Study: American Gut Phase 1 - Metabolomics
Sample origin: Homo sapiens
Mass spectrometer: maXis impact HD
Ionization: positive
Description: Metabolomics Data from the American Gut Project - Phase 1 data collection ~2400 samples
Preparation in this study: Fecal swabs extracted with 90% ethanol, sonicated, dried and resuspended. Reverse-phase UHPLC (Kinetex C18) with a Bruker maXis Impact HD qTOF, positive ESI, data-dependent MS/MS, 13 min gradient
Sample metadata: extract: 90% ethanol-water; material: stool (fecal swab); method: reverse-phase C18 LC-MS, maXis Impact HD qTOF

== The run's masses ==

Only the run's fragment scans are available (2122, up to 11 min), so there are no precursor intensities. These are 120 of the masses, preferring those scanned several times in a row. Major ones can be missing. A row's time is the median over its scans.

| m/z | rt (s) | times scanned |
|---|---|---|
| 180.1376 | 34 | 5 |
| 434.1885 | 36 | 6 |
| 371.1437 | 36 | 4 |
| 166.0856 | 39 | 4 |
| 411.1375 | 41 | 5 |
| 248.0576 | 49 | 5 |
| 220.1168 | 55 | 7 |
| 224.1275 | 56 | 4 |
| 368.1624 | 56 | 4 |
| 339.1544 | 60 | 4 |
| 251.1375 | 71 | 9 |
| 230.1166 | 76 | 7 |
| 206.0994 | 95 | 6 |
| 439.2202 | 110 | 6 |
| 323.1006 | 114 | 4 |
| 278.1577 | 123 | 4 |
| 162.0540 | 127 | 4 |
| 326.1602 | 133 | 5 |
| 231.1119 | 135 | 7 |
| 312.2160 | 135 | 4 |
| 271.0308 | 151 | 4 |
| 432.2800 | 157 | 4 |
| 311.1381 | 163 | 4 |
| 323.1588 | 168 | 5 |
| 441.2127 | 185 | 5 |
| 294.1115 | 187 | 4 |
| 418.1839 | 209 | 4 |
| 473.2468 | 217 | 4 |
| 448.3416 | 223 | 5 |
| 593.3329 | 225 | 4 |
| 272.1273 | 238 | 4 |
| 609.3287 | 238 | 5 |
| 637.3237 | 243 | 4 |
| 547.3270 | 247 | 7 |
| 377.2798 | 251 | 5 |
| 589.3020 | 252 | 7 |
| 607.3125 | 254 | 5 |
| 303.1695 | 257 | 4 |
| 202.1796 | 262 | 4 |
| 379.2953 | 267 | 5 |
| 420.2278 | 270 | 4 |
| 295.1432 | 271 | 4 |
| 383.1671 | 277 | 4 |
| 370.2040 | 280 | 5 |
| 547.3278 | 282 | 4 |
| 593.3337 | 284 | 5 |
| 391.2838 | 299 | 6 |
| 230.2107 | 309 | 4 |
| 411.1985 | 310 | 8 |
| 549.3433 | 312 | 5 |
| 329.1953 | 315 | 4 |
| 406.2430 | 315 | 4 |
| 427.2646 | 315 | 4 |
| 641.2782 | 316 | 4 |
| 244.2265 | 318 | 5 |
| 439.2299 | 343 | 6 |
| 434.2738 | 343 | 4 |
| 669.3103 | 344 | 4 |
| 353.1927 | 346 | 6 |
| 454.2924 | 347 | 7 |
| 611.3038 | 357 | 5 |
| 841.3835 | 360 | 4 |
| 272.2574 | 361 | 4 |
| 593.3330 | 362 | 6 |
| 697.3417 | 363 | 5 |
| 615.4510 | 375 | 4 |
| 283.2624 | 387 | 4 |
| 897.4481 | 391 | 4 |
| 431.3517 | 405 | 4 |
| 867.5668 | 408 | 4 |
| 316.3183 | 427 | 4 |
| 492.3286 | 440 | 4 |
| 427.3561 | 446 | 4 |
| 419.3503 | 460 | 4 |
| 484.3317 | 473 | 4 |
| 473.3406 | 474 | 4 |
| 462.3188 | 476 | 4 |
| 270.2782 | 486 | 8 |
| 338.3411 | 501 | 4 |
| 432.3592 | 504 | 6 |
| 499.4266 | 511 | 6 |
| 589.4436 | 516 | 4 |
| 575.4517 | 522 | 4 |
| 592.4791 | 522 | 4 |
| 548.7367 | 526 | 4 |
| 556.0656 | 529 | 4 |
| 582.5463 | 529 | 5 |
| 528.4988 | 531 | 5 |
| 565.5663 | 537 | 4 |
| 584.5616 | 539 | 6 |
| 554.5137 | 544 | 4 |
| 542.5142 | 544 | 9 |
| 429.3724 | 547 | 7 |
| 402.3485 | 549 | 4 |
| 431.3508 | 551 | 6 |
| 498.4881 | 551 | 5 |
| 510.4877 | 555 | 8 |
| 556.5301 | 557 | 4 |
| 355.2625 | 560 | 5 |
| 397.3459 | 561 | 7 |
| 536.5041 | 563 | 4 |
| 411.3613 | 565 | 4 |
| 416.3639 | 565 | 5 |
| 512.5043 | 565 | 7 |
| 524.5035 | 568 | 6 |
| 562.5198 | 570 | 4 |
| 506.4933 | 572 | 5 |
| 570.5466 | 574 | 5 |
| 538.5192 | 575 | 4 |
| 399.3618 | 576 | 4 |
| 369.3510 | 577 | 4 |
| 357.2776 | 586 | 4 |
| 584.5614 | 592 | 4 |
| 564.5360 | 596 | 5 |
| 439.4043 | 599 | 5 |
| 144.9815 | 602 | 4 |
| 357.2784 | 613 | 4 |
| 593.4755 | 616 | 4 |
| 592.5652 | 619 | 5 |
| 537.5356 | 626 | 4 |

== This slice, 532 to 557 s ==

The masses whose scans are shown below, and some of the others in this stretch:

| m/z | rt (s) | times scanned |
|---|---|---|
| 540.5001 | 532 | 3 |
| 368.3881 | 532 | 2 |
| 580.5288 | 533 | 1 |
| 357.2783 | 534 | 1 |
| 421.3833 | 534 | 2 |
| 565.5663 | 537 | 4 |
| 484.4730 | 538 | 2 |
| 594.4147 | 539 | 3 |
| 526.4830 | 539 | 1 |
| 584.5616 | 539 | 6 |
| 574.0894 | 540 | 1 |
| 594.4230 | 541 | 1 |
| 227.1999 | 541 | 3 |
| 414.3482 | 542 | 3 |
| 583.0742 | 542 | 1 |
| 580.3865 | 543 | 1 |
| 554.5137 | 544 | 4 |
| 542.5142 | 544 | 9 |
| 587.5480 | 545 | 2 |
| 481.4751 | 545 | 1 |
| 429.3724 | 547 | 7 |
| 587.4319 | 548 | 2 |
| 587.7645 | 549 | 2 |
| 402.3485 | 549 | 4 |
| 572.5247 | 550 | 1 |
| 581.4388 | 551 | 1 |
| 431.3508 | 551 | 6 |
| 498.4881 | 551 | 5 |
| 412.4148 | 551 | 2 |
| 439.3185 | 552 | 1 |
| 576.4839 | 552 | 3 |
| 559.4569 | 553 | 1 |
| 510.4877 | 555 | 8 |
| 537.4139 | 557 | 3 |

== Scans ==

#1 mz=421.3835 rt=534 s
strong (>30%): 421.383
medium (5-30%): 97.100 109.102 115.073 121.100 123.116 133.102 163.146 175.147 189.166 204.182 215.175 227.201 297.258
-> Tentative composition C31H49+. This scan alone may not settle the call.

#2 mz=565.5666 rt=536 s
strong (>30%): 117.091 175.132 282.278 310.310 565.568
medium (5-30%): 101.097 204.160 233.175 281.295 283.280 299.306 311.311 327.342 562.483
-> Fragments: 310.310 C20H40NO+, 117.091 C6H13O2+. [M+H]+ of C36H72N2O2; probably N-[2-(hexadecanoylamino)ethyl]octadecanamide, CCCCCCCCCCCCCCCCCC(=O)NCCNC(=O)CCCCCCCCCCCCCCC or a near isomer. Class: Fatty Acyls.

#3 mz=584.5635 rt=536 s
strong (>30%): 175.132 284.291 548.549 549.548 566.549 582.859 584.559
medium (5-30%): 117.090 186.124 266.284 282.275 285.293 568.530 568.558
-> Mass differences fit H2O to 566.549. Tentative composition C36H74NO4+.

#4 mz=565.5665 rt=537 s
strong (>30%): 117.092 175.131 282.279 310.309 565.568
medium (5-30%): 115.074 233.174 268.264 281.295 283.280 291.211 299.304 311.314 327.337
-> Fragment formulas: 310.309 C20H40NO+, 299.304 C18H39N2O+, 282.279 C18H36NO+, 117.092 C6H13O2+. [M+H]+ of C36H72N2O2; probably N-[2-(hexadecanoylamino)ethyl]octadecanamide, CCCCCCCCCCCCCCCCCC(=O)NCCNC(=O)CCCCCCCCCCCCCCC or a near isomer.

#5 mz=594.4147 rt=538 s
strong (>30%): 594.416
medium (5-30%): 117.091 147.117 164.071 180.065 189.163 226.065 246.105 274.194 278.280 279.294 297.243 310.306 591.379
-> Fragments with one fitting formula: 147.117 C11H15+.

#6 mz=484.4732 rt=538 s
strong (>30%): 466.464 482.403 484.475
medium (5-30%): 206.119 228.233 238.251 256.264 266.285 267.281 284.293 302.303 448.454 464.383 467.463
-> Mass differences fit H2O to 466.464, 2 H2O to 448.454. Peaks explained: 466.464 C30H60NO2+, 284.293 C18H38NO+, 266.285 C18H36N+, 256.264 C16H34NO+. C30H62NO3+; most likely C30H61NO3 as [M+H]+. No structure assigned.

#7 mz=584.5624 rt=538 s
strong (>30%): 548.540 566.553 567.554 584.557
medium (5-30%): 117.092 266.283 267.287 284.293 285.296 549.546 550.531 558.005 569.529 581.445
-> Mass differences fit H2O to 566.553, 2 H2O to 548.540. Assigned product ions: 566.553 C36H72NO3+, 548.540 C36H70NO2+, 284.293 C18H38NO+. A weak lead: Cer 36:0;O3, C36H73NO4, [M+H]+.

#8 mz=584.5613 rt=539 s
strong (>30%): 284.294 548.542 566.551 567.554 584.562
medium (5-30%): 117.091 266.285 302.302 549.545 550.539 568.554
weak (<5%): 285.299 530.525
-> Mass differences fit H2O to 566.551, 2 H2O to 548.542. Fragment formulas: 566.551 C36H72NO3+, 548.542 C36H70NO2+, 284.294 C18H38NO+, 266.285 C18H36N+. A weak lead: Cer 36:0;O3, C36H73NO4, [M+H]+.

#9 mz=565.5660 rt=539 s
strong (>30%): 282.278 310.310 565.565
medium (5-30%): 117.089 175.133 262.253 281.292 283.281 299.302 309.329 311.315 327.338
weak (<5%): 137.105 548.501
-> [M+H]+ of C36H72N2O2; probably N-[2-(hexadecanoylamino)ethyl]octadecanamide, CCCCCCCCCCCCCCCCCC(=O)NCCNC(=O)CCCCCCCCCCCCCCC or a near isomer.

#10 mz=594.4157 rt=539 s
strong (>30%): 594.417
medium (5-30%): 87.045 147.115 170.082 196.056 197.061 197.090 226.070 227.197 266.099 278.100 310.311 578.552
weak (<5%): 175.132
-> Fragments with one fitting formula: 87.045 C4H7O2+.

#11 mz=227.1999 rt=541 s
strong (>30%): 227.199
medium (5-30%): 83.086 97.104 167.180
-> Peaks explained: 167.180 C12H23+, 83.086 C6H11+. The ion is C14H27O2+. Possibly formed in the source.

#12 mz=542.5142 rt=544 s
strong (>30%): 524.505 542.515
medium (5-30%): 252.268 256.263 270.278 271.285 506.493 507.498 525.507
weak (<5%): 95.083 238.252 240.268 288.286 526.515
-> Assigned ions: 524.505 C33H66NO3+, 270.278 C17H36NO+. C33H68NO4+; most likely C33H67NO4 as [M+H]+. No structure assigned.

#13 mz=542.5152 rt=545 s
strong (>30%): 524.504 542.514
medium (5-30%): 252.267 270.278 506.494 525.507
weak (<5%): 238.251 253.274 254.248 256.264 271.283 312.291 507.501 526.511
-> Peaks explained: 524.504 C33H66NO3+, 270.278 C17H36NO+. C33H68NO4+; most likely C33H67NO4 as [M+H]+. No structure assigned. Class: Sphingolipids.

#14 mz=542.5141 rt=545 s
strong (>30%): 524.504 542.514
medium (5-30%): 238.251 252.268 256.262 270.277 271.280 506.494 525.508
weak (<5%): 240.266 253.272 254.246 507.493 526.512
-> Fragments: 524.504 C33H66NO3+, 270.277 C17H36NO+, 256.262 C16H34NO+, 252.268 C17H34N+. C33H68NO4+; most likely C33H67NO4 as [M+H]+. No structure assigned.

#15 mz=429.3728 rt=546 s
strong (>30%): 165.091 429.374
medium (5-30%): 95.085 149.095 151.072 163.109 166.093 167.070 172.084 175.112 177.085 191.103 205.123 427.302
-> Assigned product ions: 165.091 C10H13O2+, 149.095 C10H13O+. The ion is C29H49O2+.

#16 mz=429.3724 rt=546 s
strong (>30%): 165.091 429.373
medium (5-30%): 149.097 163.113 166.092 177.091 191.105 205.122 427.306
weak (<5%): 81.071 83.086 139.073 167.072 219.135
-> Peaks explained: 191.105 C12H15O2+, 177.091 C11H13O2+, 165.091 C10H13O2+, 149.097 C10H13O+. The ion is C29H49O2+.

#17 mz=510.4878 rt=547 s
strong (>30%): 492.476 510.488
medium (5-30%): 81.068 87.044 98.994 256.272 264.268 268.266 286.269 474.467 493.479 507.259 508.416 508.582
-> Mass differences fit H2O to 492.476, 2 H2O to 474.467. Assigned product ions: 492.476 C32H62NO2+, 474.467 C32H60NO+, 264.268 C18H34N+, 87.044 C4H7O2+. Tentative composition C32H64NO3+.

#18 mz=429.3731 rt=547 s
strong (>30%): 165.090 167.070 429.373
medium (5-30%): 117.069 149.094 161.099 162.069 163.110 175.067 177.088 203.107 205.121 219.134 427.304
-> Assigned ions: 205.121 C13H17O2+, 203.107 C13H15O2+, 165.090 C10H13O2+, 163.110 C11H15O+, 117.069 C9H9+. The ion is C29H49O2+.

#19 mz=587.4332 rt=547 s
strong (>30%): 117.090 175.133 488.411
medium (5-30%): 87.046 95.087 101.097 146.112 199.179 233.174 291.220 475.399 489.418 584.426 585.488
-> Fragments with one fitting formula: 101.097 C6H13O+.

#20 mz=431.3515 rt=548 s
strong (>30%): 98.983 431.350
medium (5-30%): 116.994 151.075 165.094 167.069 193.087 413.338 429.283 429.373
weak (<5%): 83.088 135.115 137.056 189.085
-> Mass differences fit H2O to 413.338. Fragments: 413.338 C28H45O2+, 193.087 C11H13O3+, 167.069 C9H11O3+. Tentative composition C28H47O3+.

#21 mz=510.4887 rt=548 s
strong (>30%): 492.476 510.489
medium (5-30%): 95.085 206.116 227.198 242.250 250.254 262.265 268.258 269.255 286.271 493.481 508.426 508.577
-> Mass differences fit H2O to 492.476. Peaks explained: 492.476 C32H62NO2+, 286.271 C17H36NO2+. The ion is C32H64NO3+.

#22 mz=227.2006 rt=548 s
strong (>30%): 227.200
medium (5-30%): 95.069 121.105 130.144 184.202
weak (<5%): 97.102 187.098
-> Tentative composition C14H27O2+. This scan alone may not settle the call.

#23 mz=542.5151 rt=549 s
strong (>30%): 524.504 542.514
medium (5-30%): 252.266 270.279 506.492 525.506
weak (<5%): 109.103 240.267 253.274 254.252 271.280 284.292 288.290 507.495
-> Assigned ions: 524.504 C33H66NO3+, 506.492 C33H64NO2+, 270.279 C17H36NO+, 252.266 C17H34N+. C33H68NO4+; most likely C33H67NO4 as [M+H]+. No structure assigned.

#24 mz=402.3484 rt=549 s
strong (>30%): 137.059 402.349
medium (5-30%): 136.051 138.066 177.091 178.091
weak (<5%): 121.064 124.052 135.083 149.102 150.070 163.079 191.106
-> Tentative formulas, best first: C23H49NO2P+ 0.09.

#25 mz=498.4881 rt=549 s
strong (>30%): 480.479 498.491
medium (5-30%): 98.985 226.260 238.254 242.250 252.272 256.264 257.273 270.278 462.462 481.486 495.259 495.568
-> Mass differences fit H2O to 480.479. Assigned ions: 480.479 C31H62NO2+, 462.462 C31H60NO+, 270.278 C17H36NO+, 256.264 C16H34NO+. C31H64NO3+; most likely C31H63NO3 as [M+H]+. No structure assigned. Class: Sphingolipids.

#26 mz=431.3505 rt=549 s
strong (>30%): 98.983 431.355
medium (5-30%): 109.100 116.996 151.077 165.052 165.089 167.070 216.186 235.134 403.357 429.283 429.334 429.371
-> Mass differences fit CO to 403.357.

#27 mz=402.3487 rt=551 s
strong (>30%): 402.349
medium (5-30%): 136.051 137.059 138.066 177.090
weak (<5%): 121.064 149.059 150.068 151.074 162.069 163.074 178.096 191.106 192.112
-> Tentative formulas, best first: C25H44N3O+ 0.26; C23H49NO2P+ 0.09.

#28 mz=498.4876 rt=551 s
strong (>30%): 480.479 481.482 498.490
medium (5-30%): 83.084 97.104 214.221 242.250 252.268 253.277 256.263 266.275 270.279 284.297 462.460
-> Likely the lipid Cer 31:0;O2 (C31H63NO3, [M+H]+).

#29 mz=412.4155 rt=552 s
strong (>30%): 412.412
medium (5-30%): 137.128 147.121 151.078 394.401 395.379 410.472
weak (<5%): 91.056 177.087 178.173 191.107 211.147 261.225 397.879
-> The ion is C26H54NO2+. This scan alone may not settle the call.

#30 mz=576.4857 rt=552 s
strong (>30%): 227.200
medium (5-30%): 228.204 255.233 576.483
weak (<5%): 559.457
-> Assigned product ions: 559.457 C32H63O7+, 255.233 C16H31O2+, 227.200 C14H27O2+. Tentatively CCCCCCCCCCCC(=O)OCCOCCOCCOCCOC(=O)CCCCCCCCCCC or a related isomer (C32H62O7, [M+NH4]+).

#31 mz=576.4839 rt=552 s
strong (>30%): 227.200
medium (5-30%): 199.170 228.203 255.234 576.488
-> Assigned ions: 227.200 C14H27O2+, 199.170 C12H23O2+. Tentatively CCCCCCCCCCCC(=O)OCCOCCOCCOCCOC(=O)CCCCCCCCCCC or a related isomer (C32H62O7, [M+NH4]+). Class: Glycerolipids.

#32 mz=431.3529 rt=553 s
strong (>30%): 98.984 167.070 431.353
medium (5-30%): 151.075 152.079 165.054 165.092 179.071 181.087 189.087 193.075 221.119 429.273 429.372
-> Assigned product ions: 167.070 C9H11O3+, 165.054 C9H9O3+, 151.075 C9H11O2+. Tentative composition C28H47O3+.

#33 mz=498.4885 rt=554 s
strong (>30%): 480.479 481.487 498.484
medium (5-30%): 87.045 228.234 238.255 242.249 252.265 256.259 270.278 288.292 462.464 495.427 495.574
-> Fragments: 480.479 C31H62NO2+, 270.278 C17H36NO+, 242.249 C15H32NO+. C31H64NO3+; most likely C31H63NO3 as [M+H]+. No structure assigned. Class: Sphingolipids.

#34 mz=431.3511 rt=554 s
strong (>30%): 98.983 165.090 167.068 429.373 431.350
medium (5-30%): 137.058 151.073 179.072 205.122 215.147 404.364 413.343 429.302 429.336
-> Tentative composition C28H47O3+. This scan alone may not settle the call.

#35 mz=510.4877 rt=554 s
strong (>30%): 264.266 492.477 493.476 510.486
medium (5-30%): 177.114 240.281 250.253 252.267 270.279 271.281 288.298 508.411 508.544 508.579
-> Fragment formulas: 492.477 C32H62NO2+, 264.266 C18H34N+, 252.267 C17H34N+. Level 3: Cer 32:1;O2 | C32H63NO3 | [M+H]+. Sum composition; the individual chains are not resolved.

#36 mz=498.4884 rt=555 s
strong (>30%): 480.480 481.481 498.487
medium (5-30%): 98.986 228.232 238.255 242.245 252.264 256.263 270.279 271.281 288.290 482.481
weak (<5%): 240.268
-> The ion is C31H64NO3+. This scan alone may not settle the call.

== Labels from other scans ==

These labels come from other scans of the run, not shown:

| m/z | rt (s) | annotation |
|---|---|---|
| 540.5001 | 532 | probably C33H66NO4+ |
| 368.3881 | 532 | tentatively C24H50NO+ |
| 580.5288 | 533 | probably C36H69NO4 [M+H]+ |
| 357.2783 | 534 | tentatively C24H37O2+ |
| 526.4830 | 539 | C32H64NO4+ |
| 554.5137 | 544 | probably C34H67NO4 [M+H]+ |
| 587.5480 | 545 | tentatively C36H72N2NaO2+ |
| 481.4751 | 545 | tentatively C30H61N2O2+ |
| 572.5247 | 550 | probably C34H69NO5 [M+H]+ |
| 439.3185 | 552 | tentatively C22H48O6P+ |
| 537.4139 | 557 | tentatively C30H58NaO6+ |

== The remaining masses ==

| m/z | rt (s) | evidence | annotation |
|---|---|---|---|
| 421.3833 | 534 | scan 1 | tentatively C31H49+ |
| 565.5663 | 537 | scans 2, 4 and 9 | likely N-[2-(hexadecanoylamino)ethyl]octadecanamide or an isomer, C36H72N2O2 [M+H]+, usually a lab contaminant |
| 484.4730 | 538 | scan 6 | probably C30H61NO3 [M+H]+ |
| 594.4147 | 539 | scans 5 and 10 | unknown |
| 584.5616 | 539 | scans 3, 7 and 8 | tentatively Cer 36:0;O3, C36H73NO4 [M+H]+ |
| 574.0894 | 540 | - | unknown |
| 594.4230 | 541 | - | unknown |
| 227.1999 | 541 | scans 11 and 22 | C14H27O2+ |
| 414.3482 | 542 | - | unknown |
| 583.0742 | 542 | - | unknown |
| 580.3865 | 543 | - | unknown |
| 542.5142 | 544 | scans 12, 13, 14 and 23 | probably C33H67NO4 [M+H]+ |
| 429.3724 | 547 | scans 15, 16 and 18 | C29H49O2+ |
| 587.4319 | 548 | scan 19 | unknown |
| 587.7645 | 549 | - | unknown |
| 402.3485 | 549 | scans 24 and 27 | unknown |
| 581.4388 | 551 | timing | probably [M+Na]+ of the molecule that gives 576.4839 (C32H62O7), usually a lab contaminant |
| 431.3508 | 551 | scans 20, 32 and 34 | tentatively C28H47O3+ |
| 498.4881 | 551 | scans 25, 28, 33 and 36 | likely Cer 31:0;O2, C31H63NO3 [M+H]+ |
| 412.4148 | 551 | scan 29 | probably C26H54NO2+ |
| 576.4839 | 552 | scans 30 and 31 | tentatively CCCCCCCCCCCC(=O)OCCOCCOCCOCCOC(=O)CCCCCCCCCCC or an isomer, C32H62O7 [M+NH4]+, usually a lab contaminant |
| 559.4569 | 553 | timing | probably [M+H]+ of the molecule that gives 576.4839 (C32H62O7), usually a lab contaminant |
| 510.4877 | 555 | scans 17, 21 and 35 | Cer 32:1;O2, C32H63NO3 [M+H]+ |

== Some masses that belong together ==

- At 552 s, 3 masses probably come from one molecule, tentatively CCCCCCCCCCCC(=O)OCCOCCOCCOCCOC(=O)CCCCCCCCCCC or an isomer (C32H62O7), usually a lab contaminant: 576.4839 [M+NH4]+, 559.4569 [M+H]+ and 581.4388 [M+Na]+.